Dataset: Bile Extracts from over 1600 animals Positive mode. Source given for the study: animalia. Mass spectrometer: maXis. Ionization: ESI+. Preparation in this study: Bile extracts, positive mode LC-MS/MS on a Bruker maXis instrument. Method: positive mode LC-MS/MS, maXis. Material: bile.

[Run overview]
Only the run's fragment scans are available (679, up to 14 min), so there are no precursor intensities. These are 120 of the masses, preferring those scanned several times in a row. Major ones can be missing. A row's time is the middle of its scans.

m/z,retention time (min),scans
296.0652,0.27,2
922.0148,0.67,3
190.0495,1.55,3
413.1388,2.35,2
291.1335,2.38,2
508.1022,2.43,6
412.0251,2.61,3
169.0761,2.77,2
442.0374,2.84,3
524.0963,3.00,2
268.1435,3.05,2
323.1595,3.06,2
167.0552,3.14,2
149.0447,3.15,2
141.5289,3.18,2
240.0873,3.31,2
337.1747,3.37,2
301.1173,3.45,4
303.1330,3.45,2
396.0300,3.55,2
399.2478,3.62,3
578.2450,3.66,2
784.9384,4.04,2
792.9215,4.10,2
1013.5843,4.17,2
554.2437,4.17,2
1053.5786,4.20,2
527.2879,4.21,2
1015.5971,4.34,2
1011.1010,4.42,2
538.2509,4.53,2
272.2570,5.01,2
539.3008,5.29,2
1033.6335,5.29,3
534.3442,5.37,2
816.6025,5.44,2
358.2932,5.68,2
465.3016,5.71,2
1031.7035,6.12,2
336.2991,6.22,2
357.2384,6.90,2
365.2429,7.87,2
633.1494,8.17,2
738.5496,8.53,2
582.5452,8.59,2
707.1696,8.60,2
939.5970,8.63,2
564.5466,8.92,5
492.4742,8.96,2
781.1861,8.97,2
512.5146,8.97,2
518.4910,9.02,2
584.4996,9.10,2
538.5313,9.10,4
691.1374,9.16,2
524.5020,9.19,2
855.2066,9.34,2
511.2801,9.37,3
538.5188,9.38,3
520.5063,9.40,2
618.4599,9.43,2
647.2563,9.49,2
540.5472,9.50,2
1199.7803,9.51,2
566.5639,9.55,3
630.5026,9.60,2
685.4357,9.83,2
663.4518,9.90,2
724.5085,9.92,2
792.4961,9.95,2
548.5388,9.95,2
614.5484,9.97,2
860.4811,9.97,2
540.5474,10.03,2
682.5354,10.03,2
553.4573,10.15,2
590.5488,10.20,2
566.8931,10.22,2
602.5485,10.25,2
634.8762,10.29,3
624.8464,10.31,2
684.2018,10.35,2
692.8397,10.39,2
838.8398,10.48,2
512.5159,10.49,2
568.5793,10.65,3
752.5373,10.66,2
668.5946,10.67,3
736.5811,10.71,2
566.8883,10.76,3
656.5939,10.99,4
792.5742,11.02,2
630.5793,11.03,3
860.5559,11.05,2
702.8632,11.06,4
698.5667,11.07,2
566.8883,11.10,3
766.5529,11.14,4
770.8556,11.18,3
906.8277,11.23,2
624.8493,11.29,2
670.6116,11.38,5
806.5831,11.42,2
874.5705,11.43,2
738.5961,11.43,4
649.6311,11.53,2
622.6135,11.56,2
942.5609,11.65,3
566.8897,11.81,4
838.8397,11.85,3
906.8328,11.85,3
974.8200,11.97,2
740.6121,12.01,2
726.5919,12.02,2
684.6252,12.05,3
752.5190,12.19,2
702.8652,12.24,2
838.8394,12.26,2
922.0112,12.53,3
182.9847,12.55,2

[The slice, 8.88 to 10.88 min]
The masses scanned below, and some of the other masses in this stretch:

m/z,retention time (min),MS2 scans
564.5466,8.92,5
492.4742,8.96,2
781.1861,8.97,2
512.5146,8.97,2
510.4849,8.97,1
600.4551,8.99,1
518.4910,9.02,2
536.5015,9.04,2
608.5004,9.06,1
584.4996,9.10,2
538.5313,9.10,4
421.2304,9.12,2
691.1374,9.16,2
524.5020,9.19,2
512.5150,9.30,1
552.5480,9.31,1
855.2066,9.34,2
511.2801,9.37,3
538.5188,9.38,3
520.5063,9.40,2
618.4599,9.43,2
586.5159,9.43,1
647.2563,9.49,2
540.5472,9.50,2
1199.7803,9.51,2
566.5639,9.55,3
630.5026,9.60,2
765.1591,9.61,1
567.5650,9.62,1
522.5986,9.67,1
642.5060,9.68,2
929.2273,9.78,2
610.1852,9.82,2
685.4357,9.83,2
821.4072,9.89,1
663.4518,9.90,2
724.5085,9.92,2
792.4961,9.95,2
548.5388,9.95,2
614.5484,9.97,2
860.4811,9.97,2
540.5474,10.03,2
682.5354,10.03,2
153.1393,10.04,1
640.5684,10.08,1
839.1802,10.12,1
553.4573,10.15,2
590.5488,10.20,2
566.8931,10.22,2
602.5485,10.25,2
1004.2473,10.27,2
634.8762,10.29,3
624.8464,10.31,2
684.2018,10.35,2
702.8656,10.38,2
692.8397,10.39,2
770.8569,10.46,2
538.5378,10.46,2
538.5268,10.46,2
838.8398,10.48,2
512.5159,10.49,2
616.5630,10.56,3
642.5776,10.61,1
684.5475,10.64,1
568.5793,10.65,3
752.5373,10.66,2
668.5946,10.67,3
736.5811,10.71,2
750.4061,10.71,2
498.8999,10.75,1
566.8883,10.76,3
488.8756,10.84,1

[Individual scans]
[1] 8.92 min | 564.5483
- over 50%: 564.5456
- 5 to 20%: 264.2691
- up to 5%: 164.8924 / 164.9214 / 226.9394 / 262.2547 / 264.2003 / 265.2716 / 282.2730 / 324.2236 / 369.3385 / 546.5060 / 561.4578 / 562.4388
Tentative formulas, best first: C40H70N+, score 0.35. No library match.

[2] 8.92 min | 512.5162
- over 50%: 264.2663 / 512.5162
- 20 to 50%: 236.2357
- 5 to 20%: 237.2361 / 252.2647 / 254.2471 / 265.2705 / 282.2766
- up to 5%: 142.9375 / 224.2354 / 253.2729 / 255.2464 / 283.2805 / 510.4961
Tentative formulas, best first: C36H66N+, score 0.65. If C36H66N+: fragment formulas: 264.2663 C18H34N+, 236.2357 C16H30N+, 224.2354 C15H30N+. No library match.

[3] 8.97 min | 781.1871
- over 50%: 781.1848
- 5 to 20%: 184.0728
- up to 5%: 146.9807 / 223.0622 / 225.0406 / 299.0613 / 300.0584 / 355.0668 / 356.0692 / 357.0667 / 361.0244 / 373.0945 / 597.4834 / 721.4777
Reads as siloxane background ion. A better scan would help confirm this. Estimated probability 0.93.

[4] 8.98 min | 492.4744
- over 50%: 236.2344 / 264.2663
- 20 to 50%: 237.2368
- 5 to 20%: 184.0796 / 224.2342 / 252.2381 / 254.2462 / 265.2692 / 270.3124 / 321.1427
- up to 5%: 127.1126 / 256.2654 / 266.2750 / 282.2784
Fragments are those of a ceramide. Mass fits Cer 32:1;O2, C32H63NO3, as [M+H-H2O]+.
Peak formulas, by exact mass:
- m/z 224.2342 C15H30N+
- m/z 236.2344 C16H30N+
- m/z 254.2462 C16H32NO+
- m/z 256.2654 C16H34NO+
- m/z 264.2663 C18H34N+
- m/z 270.3124 C18H40N+
- m/z 282.2784 C18H36NO+

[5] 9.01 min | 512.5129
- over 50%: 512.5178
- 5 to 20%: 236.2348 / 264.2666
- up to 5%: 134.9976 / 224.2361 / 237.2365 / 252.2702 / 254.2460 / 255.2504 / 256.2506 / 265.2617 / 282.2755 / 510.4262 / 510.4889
Tentative formulas, best first: C36H66N+, score 0.15. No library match.

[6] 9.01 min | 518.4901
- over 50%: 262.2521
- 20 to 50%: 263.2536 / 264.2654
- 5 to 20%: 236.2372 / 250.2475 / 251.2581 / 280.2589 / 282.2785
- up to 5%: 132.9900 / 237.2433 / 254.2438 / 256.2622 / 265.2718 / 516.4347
Ion C34H64NO2+, likely [M+H-H2O]+ of C34H65NO3; structure open. Estimated probability 0.94. Class: Sphingolipids.
Peak formulas, by exact mass:
- m/z 236.2372 C16H30N+
- m/z 262.2521 C18H32N+
- m/z 264.2654 C18H34N+
- m/z 282.2785 C18H36NO+

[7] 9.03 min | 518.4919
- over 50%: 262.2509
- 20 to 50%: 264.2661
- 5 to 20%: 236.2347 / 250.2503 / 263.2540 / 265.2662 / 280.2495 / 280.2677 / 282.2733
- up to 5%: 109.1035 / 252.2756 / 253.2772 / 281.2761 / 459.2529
Ion C34H64NO2+, likely [M+H-H2O]+ of C34H65NO3; structure open. A better scan would help confirm this. Estimated probability 0.93.
Peak formulas, by exact mass:
- m/z 236.2347 C16H30N+
- m/z 250.2503 C17H32N+
- m/z 262.2509 C18H32N+
- m/z 264.2661 C18H34N+

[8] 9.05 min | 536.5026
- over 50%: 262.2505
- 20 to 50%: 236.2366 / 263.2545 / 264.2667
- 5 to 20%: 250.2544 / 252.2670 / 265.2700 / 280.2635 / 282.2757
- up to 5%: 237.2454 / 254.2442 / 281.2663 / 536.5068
Comes out with scan 6, and the two masses fit one molecule, C34H65NO3, as [M+H-H2O]+ there and [M+H]+ here. Level 3: Cer 34:2;O2 | C34H65NO3 | [M+H]+.
Peak formulas, by exact mass:
- m/z 236.2366 C16H30N+
- m/z 250.2544 C17H32N+
- m/z 252.2670 C17H34N+
- m/z 262.2505 C18H32N+
- m/z 264.2667 C18H34N+
- m/z 280.2635 C18H34NO+
- m/z 282.2757 C18H36NO+
- m/z 536.5068 C34H66NO3+ (precursor)

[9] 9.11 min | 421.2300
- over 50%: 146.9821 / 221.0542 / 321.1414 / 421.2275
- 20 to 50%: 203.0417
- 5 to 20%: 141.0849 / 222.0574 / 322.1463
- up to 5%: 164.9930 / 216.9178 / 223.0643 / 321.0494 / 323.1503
Ion formula C18H39NaO7P+; adduct and structure open. Estimated probability 1.00. Class: Organic phosphoric acids and derivatives.
Peak formulas, by exact mass:
- m/z 203.0417 C6H13NaO4P+
- m/z 321.1414 C12H27NaO6P+
- m/z 421.2275 C18H39NaO7P+ (precursor)

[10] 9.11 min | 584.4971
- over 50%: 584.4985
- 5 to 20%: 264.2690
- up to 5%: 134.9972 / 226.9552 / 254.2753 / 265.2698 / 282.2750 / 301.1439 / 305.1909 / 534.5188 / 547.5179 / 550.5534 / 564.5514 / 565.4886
Tentative composition C38H66NO3+. A better scan would help confirm this.

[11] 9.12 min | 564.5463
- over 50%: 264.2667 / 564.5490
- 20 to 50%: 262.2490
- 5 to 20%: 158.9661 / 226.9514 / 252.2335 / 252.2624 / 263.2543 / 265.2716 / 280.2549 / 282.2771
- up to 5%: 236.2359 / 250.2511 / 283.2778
Tentative formulas, best first: C40H70N+, score 0.39. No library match.

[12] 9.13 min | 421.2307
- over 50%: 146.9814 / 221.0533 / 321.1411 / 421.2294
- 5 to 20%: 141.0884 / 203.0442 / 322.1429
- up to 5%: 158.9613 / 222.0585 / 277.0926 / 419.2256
Ion formula C18H39NaO7P+; adduct and structure open. Estimated probability 1.00. Class: Organic phosphoric acids and derivatives.
Peak formulas, by exact mass:
- m/z 141.0884 C6H14NaO2+
- m/z 146.9814 C2H5NaO4P+
- m/z 321.1411 C12H27NaO6P+

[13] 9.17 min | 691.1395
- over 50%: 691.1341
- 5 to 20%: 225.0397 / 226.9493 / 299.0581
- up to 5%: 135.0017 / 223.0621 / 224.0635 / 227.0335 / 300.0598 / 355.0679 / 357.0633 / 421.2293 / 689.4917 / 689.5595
Reads as inorganic or metal-containing ion. A better scan would help confirm this. Estimated probability 0.72.

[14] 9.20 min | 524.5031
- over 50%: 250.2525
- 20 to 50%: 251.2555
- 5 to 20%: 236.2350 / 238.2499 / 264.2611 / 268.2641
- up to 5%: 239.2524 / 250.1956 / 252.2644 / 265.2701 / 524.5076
Ion C33H66NO3+, likely [M+H]+ of C33H65NO3; structure open. Estimated probability 0.97. Class: Sphingolipids.
Peak formulas, by exact mass:
- m/z 236.2350 C16H30N+
- m/z 238.2499 C16H32N+
- m/z 250.2525 C17H32N+
- m/z 268.2641 C17H34NO+
- m/z 524.5076 C33H66NO3+ (precursor)

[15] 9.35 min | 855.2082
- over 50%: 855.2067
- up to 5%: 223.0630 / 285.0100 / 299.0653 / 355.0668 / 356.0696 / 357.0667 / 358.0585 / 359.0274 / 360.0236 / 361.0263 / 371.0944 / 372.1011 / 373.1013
Tentative composition C42H40NaO18+. A better scan would help confirm this. Estimated probability 0.69.
Peak formulas, by exact mass:
- m/z 285.0100 C7H9O12+
- m/z 299.0653 C18H12NaO3+
- m/z 855.2067 C42H40NaO18+ (precursor)

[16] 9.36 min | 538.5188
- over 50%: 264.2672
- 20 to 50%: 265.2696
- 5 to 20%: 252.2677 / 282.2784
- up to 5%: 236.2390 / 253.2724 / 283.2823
Fragments are those of a ceramide. Mass fits Cer 18:1;O2/16:0, C34H67NO3, as [M+H]+.
Peak formulas, by exact mass:
- m/z 252.2677 C17H34N+
- m/z 264.2672 C18H34N+
- m/z 282.2784 C18H36NO+

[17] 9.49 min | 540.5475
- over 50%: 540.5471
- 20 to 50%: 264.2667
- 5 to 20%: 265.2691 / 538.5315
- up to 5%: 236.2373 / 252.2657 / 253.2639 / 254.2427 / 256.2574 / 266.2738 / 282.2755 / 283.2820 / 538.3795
Tentative formulas, best first: C38H70N+, score 0.64. If C38H70N+: fragment formulas: 264.2667 C18H34N+, 252.2657 C17H34N+, 236.2373 C16H30N+. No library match.

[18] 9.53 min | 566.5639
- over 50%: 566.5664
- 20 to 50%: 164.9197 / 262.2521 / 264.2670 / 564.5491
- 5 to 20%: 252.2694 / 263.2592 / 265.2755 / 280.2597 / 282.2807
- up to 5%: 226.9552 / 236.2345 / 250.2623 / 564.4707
Tentative formulas, best first: C40H72N+, score 0.67. If C40H72N+: peaks explained: 264.2670 C18H34N+, 262.2521 C18H32N+, 252.2694 C17H34N+, 236.2345 C16H30N+. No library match.

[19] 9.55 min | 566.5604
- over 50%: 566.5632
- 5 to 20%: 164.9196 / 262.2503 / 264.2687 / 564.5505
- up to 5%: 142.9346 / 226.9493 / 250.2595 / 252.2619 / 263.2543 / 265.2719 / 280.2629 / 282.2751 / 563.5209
Tentative formulas, best first: C40H72N+, score 0.16. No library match.

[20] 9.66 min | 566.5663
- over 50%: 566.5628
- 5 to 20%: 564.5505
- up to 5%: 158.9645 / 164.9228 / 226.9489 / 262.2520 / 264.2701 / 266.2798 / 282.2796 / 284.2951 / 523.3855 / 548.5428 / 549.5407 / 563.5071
Losses from the precursor: NH3 to 549.5407. No formula scored well. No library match.

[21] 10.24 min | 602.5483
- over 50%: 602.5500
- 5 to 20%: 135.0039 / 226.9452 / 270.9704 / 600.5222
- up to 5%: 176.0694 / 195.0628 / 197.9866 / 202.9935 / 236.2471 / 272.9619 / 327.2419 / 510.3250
Tentative composition C37H73NNaO3+. Another ion of the same compound would help confirm this.

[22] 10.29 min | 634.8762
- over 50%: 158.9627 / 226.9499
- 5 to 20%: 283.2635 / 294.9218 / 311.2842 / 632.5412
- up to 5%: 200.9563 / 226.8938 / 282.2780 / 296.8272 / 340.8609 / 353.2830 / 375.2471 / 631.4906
Reads as salt cluster ion. Estimated probability 0.80.

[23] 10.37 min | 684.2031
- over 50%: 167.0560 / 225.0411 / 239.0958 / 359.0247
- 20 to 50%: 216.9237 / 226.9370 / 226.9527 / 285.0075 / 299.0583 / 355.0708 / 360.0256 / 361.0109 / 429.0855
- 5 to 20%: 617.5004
Reads as siloxane background ion. A better scan would help confirm this. Estimated probability 0.83.

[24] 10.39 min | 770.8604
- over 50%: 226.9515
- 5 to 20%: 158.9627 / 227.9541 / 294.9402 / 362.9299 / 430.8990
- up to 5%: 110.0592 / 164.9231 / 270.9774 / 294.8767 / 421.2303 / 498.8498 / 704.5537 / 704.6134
Likely salt cluster ion: C11H7O18F6Na10+. Estimated probability 0.90.

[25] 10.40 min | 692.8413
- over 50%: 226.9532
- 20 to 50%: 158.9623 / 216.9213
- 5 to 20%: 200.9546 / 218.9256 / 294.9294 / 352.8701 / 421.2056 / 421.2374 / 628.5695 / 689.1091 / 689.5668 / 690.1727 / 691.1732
Reads as inorganic or metal-containing ion. Estimated probability 0.80.

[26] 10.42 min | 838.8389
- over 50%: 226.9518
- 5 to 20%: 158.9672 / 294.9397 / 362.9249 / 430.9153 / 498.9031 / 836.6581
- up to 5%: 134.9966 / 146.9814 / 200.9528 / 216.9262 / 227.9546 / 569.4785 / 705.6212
Reads as salt cluster ion. Estimated probability 0.89.

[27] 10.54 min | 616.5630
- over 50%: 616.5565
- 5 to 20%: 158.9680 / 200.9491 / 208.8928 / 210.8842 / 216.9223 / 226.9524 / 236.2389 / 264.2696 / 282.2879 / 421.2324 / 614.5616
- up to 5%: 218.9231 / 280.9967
Tentative composition C40H74NO3+. A better scan would help confirm this.

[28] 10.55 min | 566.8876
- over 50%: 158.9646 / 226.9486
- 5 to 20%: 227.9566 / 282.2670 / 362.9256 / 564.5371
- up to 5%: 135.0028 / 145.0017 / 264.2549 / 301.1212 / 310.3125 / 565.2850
Reads as salt cluster ion. Estimated probability 0.80.

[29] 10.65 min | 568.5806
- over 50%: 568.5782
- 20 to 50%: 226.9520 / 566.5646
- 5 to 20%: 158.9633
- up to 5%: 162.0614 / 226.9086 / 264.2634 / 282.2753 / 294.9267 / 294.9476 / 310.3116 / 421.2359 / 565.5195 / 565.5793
Reads as inorganic or metal-containing ion. Estimated probability 0.80.

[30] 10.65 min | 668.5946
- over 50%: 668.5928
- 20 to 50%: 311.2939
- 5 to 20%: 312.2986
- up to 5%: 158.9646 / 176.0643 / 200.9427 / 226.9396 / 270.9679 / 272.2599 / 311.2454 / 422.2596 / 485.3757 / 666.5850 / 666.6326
A weak lead: Cer 44:6;O2, C44H77NO3, [M+H]+. A better scan would help confirm this. Estimated probability 0.68.
Peak formulas, by exact mass:
- m/z 272.2599 C16H34NO2+
- m/z 311.2939 C20H39O2+
- m/z 668.5928 C44H78NO3+ (precursor)

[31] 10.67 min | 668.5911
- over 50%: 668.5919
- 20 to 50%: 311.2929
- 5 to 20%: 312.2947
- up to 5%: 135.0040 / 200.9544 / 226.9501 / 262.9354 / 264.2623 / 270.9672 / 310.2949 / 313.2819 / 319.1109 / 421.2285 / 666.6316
Tentative composition C44H78NO3+. A better scan would help confirm this. Estimated probability 0.71.
Peak formulas, by exact mass:
- m/z 311.2929 C20H39O2+
- m/z 668.5919 C44H78NO3+ (precursor)

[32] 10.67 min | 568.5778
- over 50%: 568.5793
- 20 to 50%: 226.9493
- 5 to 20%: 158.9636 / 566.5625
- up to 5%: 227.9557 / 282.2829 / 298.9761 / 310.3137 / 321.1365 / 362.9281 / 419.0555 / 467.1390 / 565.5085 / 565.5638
Reads as inorganic or metal-containing ion. A better scan would help confirm this. Estimated probability 0.78.

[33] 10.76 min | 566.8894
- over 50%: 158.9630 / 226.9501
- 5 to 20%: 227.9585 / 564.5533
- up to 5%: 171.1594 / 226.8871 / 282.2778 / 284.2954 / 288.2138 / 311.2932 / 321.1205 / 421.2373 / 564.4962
Reads as salt cluster ion. Estimated probability 0.80.

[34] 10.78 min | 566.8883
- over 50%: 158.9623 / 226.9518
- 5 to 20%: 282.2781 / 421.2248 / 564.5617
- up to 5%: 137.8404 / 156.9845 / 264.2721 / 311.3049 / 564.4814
Reads as salt cluster ion. Estimated probability 0.80.

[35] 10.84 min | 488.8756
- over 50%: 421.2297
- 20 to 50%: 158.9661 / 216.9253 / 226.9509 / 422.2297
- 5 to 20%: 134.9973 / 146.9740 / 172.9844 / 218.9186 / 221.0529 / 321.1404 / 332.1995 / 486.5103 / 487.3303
Reads as inorganic or metal-containing ion. Estimated probability 0.80.

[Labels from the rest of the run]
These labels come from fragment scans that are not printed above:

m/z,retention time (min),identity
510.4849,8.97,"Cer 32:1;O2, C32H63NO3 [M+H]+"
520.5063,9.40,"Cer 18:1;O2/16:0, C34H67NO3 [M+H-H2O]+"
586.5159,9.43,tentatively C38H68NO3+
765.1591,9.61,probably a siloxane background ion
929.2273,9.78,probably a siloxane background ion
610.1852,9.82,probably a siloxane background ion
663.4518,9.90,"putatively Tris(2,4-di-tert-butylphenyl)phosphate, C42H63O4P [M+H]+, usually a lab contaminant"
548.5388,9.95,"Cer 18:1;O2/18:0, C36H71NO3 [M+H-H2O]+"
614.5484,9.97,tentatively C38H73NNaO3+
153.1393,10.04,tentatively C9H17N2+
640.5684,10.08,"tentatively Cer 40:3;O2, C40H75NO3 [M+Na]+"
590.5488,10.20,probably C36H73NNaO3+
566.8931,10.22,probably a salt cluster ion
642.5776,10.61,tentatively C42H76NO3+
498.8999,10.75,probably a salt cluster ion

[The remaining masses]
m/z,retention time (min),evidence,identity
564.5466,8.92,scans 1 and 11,unknown
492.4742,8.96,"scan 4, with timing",probably [M+H-H2O]+ of the molecule that gives 510.4849 (Cer 32:1;O2)
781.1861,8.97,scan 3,probably a siloxane background ion
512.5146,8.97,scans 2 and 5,unknown
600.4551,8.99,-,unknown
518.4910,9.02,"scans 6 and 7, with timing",probably [M+H-H2O]+ of the molecule that gives 536.5015 (Cer 34:2;O2)
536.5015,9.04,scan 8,"Cer 34:2;O2, C34H65NO3 [M+H]+"
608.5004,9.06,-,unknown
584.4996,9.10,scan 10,tentatively C38H66NO3+
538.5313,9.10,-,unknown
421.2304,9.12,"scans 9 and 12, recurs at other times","C18H39NaO7P+ (perhaps background, or a peak's tail)"
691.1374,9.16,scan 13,probably an inorganic or metal-containing ion
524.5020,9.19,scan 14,probably C33H65NO3 [M+H]+
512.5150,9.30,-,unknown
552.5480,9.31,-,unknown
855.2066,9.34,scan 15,tentatively C42H40NaO18+
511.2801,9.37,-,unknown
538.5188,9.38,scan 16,"Cer 18:1;O2/16:0, C34H67NO3 [M+H]+"
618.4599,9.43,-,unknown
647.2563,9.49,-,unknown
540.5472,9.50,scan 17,unknown
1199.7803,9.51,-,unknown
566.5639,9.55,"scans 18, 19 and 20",unknown
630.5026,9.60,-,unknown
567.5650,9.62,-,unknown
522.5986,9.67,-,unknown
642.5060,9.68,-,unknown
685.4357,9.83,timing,"probably [M+Na]+ of the molecule that gives 663.4518 (putatively Tris(2,4-di-tert-butylphenyl)phosphate), usually a lab contaminant"
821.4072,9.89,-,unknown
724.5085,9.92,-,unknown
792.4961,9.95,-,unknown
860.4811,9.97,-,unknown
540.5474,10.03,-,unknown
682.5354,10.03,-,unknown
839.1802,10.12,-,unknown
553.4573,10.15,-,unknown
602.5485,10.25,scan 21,tentatively C37H73NNaO3+
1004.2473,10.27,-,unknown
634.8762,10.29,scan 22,probably a salt cluster ion
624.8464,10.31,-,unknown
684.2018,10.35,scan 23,probably a siloxane background ion
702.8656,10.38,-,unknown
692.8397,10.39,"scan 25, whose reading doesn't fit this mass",unknown
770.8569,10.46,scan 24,probably a salt cluster ion
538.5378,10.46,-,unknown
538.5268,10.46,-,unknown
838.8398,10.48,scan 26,probably a salt cluster ion
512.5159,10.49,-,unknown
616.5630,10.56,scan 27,tentatively C40H74NO3+
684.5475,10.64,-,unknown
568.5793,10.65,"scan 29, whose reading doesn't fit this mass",unknown
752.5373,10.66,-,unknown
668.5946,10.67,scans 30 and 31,"tentatively Cer 44:6;O2, C44H77NO3 [M+H]+"
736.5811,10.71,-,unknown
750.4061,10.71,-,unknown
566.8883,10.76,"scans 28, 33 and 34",probably a salt cluster ion
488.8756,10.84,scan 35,probably an inorganic or metal-containing ion

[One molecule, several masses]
- At 8.97 min, 2 masses probably come from one molecule, Cer 32:1;O2 (C32H63NO3): 510.4849 [M+H]+ and 492.4742 [M+H-H2O]+.
- At 9.04 min, 2 masses probably come from one molecule, Cer 34:2;O2 (C34H65NO3): 536.5015 [M+H]+ and 518.4910 [M+H-H2O]+.
- At 9.90 min, 2 masses probably come from one molecule, putatively Tris(2,4-di-tert-butylphenyl)phosphate (C42H63O4P), usually a lab contaminant: 663.4518 [M+H]+ and 685.4357 [M+Na]+.